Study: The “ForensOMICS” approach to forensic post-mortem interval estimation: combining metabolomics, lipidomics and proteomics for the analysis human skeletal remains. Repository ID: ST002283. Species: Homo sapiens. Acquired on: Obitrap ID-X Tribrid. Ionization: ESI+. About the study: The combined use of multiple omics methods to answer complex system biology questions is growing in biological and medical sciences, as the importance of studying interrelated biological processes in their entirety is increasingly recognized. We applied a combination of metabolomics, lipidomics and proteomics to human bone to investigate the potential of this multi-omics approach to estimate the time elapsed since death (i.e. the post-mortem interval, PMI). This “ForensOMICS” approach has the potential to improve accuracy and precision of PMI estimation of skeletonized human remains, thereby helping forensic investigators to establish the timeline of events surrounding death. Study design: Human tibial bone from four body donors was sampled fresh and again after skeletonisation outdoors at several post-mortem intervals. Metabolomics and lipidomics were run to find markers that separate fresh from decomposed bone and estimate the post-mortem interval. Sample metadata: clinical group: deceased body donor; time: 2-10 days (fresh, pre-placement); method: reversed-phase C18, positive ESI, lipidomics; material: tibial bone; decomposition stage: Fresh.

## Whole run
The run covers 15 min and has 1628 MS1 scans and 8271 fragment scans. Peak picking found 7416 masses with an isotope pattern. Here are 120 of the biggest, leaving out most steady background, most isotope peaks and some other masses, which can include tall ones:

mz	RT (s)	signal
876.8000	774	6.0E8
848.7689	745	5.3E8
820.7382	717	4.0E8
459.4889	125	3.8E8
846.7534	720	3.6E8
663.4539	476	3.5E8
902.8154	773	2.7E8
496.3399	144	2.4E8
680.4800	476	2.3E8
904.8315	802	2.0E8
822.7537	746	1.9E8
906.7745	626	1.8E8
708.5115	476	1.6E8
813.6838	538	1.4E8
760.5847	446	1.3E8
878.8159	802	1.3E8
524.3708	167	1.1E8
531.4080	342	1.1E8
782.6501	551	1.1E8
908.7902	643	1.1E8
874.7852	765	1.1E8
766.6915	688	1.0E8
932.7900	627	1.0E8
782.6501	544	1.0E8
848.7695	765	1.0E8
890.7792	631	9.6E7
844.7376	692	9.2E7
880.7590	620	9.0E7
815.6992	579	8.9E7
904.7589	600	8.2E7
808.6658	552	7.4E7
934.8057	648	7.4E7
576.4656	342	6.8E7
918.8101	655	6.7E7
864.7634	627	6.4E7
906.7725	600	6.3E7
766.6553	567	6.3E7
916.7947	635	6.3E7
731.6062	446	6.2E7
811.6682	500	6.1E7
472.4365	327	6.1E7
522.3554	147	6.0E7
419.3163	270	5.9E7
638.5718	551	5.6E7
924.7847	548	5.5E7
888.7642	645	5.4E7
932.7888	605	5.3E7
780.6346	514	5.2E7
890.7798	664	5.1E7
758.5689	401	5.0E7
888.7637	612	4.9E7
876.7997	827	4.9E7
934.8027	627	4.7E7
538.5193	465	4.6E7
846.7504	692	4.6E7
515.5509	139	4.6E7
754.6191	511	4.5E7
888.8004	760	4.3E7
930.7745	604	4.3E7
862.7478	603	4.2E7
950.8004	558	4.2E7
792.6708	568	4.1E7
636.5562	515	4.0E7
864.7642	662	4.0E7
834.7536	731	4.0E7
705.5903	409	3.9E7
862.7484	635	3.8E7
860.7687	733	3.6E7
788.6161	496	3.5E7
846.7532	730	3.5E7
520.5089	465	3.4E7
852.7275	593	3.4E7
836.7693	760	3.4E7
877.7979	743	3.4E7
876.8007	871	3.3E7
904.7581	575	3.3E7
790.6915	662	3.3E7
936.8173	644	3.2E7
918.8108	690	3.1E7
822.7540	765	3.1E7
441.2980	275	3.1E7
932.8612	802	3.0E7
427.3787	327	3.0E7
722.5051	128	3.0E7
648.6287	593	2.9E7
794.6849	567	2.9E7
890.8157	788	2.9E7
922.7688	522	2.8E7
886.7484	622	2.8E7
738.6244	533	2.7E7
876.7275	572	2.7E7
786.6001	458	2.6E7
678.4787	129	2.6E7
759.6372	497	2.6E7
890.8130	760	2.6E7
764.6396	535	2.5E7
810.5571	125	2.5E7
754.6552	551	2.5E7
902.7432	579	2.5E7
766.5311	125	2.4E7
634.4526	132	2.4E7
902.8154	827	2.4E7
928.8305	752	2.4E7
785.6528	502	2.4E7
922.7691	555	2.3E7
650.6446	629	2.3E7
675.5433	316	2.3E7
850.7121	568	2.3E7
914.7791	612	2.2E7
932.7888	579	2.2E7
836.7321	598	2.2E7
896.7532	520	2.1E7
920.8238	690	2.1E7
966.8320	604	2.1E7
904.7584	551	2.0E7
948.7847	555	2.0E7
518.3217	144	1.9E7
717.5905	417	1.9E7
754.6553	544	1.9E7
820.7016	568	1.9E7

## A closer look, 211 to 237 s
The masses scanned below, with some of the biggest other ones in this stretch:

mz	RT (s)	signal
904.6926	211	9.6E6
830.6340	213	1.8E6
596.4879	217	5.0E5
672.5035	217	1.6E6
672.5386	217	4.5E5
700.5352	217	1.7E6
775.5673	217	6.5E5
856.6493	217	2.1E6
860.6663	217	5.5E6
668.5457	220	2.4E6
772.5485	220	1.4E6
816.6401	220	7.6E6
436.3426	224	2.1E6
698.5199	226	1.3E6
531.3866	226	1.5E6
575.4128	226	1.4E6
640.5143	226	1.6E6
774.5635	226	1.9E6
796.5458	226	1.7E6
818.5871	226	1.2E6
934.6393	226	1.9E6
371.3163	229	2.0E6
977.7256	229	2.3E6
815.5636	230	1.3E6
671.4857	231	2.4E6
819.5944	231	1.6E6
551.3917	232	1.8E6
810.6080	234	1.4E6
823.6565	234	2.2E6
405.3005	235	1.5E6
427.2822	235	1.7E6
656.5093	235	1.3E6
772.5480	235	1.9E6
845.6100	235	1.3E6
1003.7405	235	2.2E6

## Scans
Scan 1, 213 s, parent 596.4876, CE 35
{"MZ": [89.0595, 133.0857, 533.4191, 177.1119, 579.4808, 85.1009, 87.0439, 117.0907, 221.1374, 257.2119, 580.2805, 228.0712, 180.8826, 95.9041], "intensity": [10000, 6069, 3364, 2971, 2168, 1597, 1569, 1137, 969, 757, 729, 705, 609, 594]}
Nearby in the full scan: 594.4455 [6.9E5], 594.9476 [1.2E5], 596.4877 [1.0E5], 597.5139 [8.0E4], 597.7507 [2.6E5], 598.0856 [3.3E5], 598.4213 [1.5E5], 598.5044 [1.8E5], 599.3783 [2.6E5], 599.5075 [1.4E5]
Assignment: Tentative composition C35H66NO6+. This spectrum alone may not be enough to confirm it.
Peak formulas, by exact mass: 533.4191 = C33H57O5+; 117.0907 = C6H13O2+; 87.0439 = C4H7O2+; 85.1009 = C6H13+

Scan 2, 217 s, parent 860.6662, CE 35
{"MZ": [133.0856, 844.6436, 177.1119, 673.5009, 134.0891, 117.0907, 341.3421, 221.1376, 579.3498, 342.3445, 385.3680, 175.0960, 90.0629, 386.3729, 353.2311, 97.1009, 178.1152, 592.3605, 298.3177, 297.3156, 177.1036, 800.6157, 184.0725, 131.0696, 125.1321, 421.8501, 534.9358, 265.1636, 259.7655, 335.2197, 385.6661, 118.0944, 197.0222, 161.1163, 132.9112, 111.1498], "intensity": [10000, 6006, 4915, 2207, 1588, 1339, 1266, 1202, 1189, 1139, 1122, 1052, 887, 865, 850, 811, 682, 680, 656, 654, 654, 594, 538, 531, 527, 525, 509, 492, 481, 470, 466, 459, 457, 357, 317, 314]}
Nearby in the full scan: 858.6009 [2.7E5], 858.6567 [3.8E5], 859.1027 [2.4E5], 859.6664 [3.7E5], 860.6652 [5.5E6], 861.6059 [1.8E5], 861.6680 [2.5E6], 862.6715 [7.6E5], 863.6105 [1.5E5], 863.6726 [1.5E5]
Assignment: [M+NH4]+ of C44H90O14; a weak lead is CCCCCCCCCCCCCCCCCCOCCOCCOCCOCCOCCOCCOCCOCCOCCOCCOCCOCCOCCO or something close to it.
Peak formulas, by exact mass: 385.3680 = C24H49O3+; 353.2311 = C20H33O5+; 341.3421 = C22H45O2+; 335.2197 = C20H31O4+; 297.3156 = C20H41O+; 265.1636 = C12H25O6+; 221.1376 = C10H21O5+; 175.0960 = C8H15O4+; 131.0696 = C6H11O3+; 125.1321 = C9H17+; 117.0907 = C6H13O2+; 97.1009 = C7H13+

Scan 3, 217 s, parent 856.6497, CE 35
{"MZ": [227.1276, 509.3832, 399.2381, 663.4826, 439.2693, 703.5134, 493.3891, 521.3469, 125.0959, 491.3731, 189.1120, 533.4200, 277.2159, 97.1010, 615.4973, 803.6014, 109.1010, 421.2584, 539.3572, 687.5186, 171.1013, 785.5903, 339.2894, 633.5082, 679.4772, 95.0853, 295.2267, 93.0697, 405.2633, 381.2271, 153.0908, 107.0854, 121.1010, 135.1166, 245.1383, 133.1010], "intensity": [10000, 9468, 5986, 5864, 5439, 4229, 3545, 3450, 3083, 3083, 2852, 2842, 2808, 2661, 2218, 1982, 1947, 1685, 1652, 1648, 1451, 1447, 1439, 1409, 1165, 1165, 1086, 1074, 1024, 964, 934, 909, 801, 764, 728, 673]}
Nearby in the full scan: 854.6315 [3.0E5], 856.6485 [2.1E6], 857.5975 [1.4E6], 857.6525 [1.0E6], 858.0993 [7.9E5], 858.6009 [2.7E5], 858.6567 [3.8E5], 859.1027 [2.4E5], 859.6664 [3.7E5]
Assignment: Tentative composition C48H90NO11+.
Peak formulas, by exact mass: 803.6014 = C48H83O9+ loss of 2 H2O + NH3; 785.5903 = C48H81O8+; 633.5082 = C39H69O6+; 539.3572 = C30H51O8+; 533.4200 = C33H57O5+; 509.3832 = C30H53O6+; 493.3891 = C30H53O5+; 491.3731 = C30H51O5+; 439.2693 = C24H39O7+; 421.2584 = C24H37O6+; 405.2633 = C24H37O5+; 399.2381 = C21H35O7+; 381.2271 = C21H33O6+; 339.2894 = C21H39O3+; 295.2267 = C18H31O3+; 277.2159 = C18H29O2+; 245.1383 = C12H21O5+; 227.1276 = C12H19O4+; 189.1120 = C9H17O4+; 171.1013 = C9H15O3+; 153.0908 = C9H13O2+; 135.1166 = C10H15+; 125.0959 = C8H13O+; 121.1010 = C9H13+; 109.1010 = C8H13+; 107.0854 = C8H11+; 97.1010 = C7H13+; 95.0853 = C7H11+; 93.0697 = C7H9+

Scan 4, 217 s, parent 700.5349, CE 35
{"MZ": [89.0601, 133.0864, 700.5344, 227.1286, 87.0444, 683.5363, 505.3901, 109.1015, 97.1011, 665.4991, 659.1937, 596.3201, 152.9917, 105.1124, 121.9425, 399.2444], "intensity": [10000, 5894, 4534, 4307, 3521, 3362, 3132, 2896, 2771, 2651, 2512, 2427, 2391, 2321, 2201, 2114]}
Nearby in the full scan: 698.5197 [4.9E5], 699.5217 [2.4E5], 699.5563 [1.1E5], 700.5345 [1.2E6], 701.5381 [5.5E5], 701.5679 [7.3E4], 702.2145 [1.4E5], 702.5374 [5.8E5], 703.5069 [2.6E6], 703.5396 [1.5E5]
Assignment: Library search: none. No formula scored well. Mass differences fit H2O + NH3 to 665.4991. Low-mass fragments fit 109.1015 C8H13+, 97.1011 C7H13+, 89.0601 C4H9O2+, 87.0444 C4H7O2+. Possible markers: 89.0601 (polyethylene glycol unit).

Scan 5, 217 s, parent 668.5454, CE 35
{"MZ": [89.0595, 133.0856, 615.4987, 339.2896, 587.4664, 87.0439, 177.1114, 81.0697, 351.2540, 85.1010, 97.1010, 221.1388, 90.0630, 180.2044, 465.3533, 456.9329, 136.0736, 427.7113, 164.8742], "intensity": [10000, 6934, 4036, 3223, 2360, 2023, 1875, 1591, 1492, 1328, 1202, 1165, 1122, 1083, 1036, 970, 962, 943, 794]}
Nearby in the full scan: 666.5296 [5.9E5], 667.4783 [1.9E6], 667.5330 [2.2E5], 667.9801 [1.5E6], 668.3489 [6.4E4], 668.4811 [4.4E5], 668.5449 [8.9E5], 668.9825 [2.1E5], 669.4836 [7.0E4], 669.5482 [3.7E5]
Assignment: Tentative composition C39H74NO7+. The spectrum may be mixed.
Peak formulas, by exact mass: 615.4987 = C39H67O5+ loss of 2 H2O + NH3; 587.4664 = C37H63O5+; 351.2540 = C24H33NO+•; 339.2896 = C21H39O3+; 97.1010 = C7H13+; 87.0439 = C4H7O2+; 85.1010 = C6H13+; 81.0697 = C6H9+

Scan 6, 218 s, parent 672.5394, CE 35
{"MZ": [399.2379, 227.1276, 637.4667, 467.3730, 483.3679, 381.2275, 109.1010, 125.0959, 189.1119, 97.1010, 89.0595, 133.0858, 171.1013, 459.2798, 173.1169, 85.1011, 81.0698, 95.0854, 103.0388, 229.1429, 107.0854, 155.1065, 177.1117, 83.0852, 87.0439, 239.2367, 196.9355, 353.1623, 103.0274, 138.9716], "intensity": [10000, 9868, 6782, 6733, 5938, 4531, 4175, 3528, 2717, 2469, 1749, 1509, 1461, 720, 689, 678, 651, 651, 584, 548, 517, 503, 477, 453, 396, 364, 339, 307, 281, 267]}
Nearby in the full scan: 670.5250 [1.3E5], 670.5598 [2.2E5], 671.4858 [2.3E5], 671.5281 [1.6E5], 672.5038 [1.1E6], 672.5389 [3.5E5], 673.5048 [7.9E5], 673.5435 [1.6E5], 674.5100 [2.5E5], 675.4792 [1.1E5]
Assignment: Tentative composition C38H74NO8+. This spectrum alone may not be enough to confirm it. The spectrum may be mixed.
Peak formulas, by exact mass: 483.3679 = C28H51O6+; 467.3730 = C28H51O5+; 229.1429 = C12H21O4+; 227.1276 = C12H19O4+; 189.1119 = C9H17O4+; 173.1169 = C9H17O3+; 171.1013 = C9H15O3+; 155.1065 = C9H15O2+; 125.0959 = C8H13O+; 109.1010 = C8H13+; 107.0854 = C8H11+; 103.0388 = C4H7O3+; 97.1010 = C7H13+; 95.0854 = C7H11+; 85.1011 = C6H13+; 83.0852 = C6H11+; 81.0698 = C6H9+
Candidates for C38H70O8 [M+NH4]+, with the chance of each: CCCCCCCCCCCCCCCCCCc1ccc(OCCOCCOCCOCCOCCOCCOCCO)cc1: 0.16; none of these: 0.84

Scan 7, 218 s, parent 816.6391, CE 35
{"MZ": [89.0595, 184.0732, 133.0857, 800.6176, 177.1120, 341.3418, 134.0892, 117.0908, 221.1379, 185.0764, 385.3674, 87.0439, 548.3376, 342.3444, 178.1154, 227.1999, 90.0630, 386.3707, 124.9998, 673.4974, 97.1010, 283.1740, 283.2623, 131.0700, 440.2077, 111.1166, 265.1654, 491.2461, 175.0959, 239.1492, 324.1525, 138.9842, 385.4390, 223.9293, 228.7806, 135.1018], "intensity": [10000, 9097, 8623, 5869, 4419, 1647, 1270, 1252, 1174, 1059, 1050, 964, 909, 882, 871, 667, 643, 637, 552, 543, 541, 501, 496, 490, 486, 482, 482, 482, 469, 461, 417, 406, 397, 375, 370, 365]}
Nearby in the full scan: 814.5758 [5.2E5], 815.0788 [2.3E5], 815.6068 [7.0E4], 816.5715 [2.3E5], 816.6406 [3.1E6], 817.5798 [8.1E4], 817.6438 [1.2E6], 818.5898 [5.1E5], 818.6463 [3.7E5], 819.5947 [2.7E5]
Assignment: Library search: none. No formula scored well. Low-mass fragments fit 117.0908 C6H13O2+, 97.1010 C7H13+, 89.0595 C4H9O2+, 87.0439 C4H7O2+. Possible markers: 89.0595 (polyethylene glycol unit).

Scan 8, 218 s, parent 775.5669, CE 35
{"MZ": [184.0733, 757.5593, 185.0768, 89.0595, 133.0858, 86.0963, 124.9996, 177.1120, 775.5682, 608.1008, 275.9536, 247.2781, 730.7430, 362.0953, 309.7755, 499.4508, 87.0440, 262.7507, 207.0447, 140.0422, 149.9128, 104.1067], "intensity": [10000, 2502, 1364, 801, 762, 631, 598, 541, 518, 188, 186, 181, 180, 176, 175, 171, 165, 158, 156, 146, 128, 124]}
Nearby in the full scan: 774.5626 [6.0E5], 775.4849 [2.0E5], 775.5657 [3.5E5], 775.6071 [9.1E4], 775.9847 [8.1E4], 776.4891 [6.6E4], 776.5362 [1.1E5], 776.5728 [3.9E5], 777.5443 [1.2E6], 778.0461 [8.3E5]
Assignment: Ion C42H81NO9P+, likely [M+H]+ of C42H80NO9P; structure open. The selected precursor is its M+1 isotope peak. The spectrum may be mixed.

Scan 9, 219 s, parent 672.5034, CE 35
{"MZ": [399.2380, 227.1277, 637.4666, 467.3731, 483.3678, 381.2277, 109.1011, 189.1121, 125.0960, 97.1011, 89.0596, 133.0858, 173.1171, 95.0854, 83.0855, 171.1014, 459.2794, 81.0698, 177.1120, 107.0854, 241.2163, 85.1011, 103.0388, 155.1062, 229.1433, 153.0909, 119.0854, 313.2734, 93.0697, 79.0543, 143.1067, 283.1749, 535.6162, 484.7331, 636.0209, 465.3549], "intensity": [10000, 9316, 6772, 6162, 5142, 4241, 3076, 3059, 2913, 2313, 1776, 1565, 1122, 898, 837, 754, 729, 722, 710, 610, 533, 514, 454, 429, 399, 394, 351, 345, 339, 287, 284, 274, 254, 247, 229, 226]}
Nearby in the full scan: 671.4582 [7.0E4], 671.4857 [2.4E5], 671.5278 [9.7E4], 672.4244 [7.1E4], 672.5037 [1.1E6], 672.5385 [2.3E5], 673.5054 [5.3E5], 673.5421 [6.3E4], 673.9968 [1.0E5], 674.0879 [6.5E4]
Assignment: Tentative composition C37H70NO9+.
Peak formulas, by exact mass: 637.4666 = C37H65O8+ loss of H2O + NH3; 483.3678 = C28H51O6+; 467.3731 = C28H51O5+; 399.2380 = C21H35O7+; 241.2163 = C15H29O2+; 227.1277 = C12H19O4+; 189.1121 = C9H17O4+; 173.1171 = C9H17O3+; 171.1014 = C9H15O3+; 155.1062 = C9H15O2+; 125.0960 = C8H13O+; 109.1011 = C8H13+; 107.0854 = C8H11+; 103.0388 = C4H7O3+; 97.1011 = C7H13+; 95.0854 = C7H11+; 85.1011 = C6H13+; 83.0855 = C6H11+; 81.0698 = C6H9+

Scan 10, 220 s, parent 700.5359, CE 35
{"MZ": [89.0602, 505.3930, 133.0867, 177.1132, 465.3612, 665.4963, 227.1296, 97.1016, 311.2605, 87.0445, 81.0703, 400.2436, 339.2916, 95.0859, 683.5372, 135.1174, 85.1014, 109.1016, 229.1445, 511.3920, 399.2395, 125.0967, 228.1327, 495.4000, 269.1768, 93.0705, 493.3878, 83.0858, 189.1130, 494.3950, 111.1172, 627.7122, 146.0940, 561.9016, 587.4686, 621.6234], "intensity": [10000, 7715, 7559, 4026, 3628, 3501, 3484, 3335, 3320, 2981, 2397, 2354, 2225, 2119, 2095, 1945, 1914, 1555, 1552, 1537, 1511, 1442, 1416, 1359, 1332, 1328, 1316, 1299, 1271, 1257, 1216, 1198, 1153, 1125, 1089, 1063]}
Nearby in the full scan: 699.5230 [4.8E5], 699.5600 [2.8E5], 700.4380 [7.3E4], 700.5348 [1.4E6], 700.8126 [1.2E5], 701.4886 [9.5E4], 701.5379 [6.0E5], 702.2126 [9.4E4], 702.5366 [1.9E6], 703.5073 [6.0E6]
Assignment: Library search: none. No formula scored well. Mass differences fit H2O + NH3 to 665.4963. Low-mass fragments fit 111.1172 C8H15+, 109.1016 C8H13+, 97.1016 C7H13+, 95.0859 C7H11+, 89.0602 C4H9O2+, 87.0445 C4H7O2+, 85.1014 C6H13+, 83.0858 C6H11+, 81.0703 C6H9+. Possible markers: 89.0602 (polyethylene glycol unit).

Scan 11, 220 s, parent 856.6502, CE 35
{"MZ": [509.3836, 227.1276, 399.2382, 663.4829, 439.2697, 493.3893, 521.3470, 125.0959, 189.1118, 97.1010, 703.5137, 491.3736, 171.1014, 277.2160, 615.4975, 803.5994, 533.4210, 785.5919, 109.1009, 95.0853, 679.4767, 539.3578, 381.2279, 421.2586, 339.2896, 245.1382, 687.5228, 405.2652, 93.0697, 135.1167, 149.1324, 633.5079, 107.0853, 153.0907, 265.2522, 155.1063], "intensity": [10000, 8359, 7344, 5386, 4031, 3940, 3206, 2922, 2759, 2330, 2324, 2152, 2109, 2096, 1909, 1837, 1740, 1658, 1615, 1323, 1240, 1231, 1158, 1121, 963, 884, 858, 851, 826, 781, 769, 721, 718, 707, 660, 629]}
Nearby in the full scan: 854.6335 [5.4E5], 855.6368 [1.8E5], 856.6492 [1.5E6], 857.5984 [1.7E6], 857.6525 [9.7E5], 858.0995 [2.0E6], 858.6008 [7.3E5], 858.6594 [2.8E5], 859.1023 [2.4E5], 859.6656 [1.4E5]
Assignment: Tentative composition C48H90NO11+.
Peak formulas, by exact mass: 803.5994 = C48H83O9+ loss of 2 H2O + NH3; 785.5919 = C48H81O8+; 633.5079 = C39H69O6+; 539.3578 = C30H51O8+; 533.4210 = C33H57O5+; 509.3836 = C30H53O6+; 493.3893 = C30H53O5+; 491.3736 = C30H51O5+; 439.2697 = C24H39O7+; 421.2586 = C24H37O6+; 399.2382 = C21H35O7+; 381.2279 = C21H33O6+; 339.2896 = C21H39O3+; 277.2160 = C18H29O2+; 265.2522 = C18H33O+; 245.1382 = C12H21O5+; 227.1276 = C12H19O4+; 189.1118 = C9H17O4+; 171.1014 = C9H15O3+; 155.1063 = C9H15O2+; 153.0907 = C9H13O2+; 149.1324 = C11H17+; 135.1167 = C10H15+; 125.0959 = C8H13O+; 109.1009 = C8H13+; 107.0853 = C8H11+; 97.1010 = C7H13+; 95.0853 = C7H11+; 93.0697 = C7H9+

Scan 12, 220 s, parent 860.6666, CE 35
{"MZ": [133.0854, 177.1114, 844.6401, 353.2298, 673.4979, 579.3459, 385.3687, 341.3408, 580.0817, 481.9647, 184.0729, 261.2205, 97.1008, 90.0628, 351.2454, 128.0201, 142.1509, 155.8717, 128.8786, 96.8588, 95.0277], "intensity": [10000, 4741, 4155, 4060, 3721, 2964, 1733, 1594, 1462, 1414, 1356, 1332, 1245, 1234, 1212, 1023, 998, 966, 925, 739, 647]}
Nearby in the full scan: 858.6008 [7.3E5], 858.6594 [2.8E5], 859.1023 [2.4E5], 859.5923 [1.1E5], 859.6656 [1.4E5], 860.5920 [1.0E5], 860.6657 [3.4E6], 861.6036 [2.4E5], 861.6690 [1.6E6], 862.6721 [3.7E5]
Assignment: [M+NH4]+ of C44H90O14; a weak lead is CCCCCCCCCCCCCCCCCCOCCOCCOCCOCCOCCOCCOCCOCCOCCOCCOCCOCCOCCO or something close to it. A better scan would help confirm this.
Peak formulas, by exact mass: 385.3687 = C27H47N+•; 341.3408 = C22H45O2+; 261.2205 = C18H29O+; 97.1008 = C7H13+

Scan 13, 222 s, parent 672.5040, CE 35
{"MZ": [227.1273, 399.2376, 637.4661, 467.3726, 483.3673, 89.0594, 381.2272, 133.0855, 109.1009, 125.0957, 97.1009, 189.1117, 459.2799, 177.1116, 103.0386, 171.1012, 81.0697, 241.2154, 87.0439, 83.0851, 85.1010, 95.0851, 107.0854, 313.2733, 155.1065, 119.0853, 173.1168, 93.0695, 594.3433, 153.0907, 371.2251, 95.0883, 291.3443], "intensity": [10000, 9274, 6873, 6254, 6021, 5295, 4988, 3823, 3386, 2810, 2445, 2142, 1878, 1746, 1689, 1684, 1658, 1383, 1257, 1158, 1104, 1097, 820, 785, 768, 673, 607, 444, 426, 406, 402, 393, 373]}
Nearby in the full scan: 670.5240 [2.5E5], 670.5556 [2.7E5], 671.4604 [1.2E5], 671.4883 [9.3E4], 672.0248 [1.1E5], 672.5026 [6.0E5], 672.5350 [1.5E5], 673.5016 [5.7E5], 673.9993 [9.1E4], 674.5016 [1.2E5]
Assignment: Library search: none. No formula scored well. Mass differences fit H2O + NH3 to 637.4661. Low-mass fragments fit 173.1168 C9H17O3+, 171.1012 C9H15O3+, 155.1065 C9H15O2+, 125.0957 C8H13O+, 119.0853 C9H11+, 109.1009 C8H13+, 107.0854 C8H11+, 103.0386 C4H7O3+, 97.1009 C7H13+, 95.0851 C7H11+, 89.0594 C4H9O2+, 87.0439 C4H7O2+, 85.1010 C6H13+, 83.0851 C6H11+, 81.0697 C6H9+. Possible markers: 89.0594 (polyethylene glycol unit).

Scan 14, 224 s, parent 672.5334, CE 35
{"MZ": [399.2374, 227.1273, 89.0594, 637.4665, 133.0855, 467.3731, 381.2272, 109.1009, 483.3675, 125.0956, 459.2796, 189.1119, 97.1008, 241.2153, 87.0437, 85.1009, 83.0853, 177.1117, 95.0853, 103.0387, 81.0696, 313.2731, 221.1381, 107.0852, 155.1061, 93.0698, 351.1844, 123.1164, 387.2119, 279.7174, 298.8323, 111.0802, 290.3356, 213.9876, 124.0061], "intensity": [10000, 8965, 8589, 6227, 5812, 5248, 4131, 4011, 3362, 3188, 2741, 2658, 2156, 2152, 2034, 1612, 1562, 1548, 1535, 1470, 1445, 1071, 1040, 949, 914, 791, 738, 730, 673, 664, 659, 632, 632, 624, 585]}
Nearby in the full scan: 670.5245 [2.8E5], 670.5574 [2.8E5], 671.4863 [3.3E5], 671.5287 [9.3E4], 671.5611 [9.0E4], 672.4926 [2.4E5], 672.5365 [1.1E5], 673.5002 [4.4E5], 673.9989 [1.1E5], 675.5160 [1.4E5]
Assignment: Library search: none. No formula scored well. Low-mass fragments fit 155.1061 C9H15O2+, 125.0956 C8H13O+, 123.1164 C9H15+, 111.0802 C7H11O+, 109.1009 C8H13+, 107.0852 C8H11+, 103.0387 C4H7O3+, 97.1008 C7H13+, 95.0853 C7H11+, 93.0698 C7H9+, 89.0594 C4H9O2+, 87.0437 C4H7O2+, 85.1009 C6H13+, 83.0853 C6H11+, 81.0696 C6H9+. Possible markers: 89.0594 (polyethylene glycol unit). The spectrum may be mixed.

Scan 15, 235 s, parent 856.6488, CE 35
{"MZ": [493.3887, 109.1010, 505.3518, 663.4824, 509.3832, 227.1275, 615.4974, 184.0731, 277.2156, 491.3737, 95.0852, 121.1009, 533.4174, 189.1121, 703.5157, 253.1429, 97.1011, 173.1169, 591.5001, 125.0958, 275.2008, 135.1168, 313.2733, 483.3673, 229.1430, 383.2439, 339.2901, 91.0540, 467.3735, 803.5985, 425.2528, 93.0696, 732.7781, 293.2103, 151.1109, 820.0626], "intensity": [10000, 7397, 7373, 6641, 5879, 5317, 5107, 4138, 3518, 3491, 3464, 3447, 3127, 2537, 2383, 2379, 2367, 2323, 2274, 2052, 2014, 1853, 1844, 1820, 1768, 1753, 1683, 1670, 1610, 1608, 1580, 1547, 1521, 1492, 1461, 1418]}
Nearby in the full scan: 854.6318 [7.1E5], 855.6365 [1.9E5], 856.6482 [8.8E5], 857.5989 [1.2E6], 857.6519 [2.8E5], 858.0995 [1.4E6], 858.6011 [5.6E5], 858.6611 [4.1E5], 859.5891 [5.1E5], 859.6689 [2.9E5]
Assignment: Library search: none. No formula scored well. Low-mass fragments fit 173.1169 C9H17O3+, 135.1168 C10H15+, 125.0958 C8H13O+, 121.1009 C9H13+, 109.1010 C8H13+, 97.1011 C7H13+, 95.0852 C7H11+, 93.0696 C7H9+, 91.0540 C7H7+. Possible markers: 91.0540 (benzyl or tropylium).

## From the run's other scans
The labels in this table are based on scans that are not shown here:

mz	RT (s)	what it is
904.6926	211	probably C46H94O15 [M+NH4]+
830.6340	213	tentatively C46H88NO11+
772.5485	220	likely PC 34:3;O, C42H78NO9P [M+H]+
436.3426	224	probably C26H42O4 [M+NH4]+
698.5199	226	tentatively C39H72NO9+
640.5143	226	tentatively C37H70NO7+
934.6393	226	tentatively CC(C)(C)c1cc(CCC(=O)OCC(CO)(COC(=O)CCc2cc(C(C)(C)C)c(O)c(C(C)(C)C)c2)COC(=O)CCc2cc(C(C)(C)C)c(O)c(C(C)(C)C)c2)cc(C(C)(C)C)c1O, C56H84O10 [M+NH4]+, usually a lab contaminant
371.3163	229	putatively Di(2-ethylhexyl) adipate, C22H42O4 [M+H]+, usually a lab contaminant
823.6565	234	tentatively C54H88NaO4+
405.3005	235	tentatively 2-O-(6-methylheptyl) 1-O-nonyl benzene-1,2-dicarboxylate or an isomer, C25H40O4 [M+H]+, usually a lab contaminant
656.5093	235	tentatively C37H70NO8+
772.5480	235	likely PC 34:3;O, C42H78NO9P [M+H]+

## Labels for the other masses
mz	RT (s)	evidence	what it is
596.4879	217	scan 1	tentatively C35H66NO6+
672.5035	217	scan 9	tentatively C37H70NO9+
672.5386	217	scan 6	tentatively C38H74NO8+ (the spectrum may be mixed)
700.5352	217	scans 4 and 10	no label
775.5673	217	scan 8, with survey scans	probably an isotope peak of 774.5632
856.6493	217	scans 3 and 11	tentatively C48H90NO11+
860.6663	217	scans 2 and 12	tentatively CCCCCCCCCCCCCCCCCCOCCOCCOCCOCCOCCOCCOCCOCCOCCOCCOCCOCCOCCO or an isomer, C44H90O14 [M+NH4]+, usually a lab contaminant
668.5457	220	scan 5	tentatively C39H74NO7+ (the spectrum may be mixed)
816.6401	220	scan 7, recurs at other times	no label (perhaps background, or a peak's tail)
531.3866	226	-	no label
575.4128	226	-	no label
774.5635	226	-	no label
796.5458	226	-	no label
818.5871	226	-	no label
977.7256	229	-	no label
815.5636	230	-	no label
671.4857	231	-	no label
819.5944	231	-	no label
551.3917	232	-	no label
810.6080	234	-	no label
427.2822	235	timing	probably [M+Na]+ of the molecule that gives 405.3005 (C25H40O4), usually a lab contaminant
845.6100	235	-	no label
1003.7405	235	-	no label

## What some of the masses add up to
- At 235 s, 2 masses probably come from one molecule, tentatively 2-O-(6-methylheptyl) 1-O-nonyl benzene-1,2-dicarboxylate or an isomer (C25H40O4), usually a lab contaminant: 405.3005 [M+H]+ and 427.2822 [M+Na]+.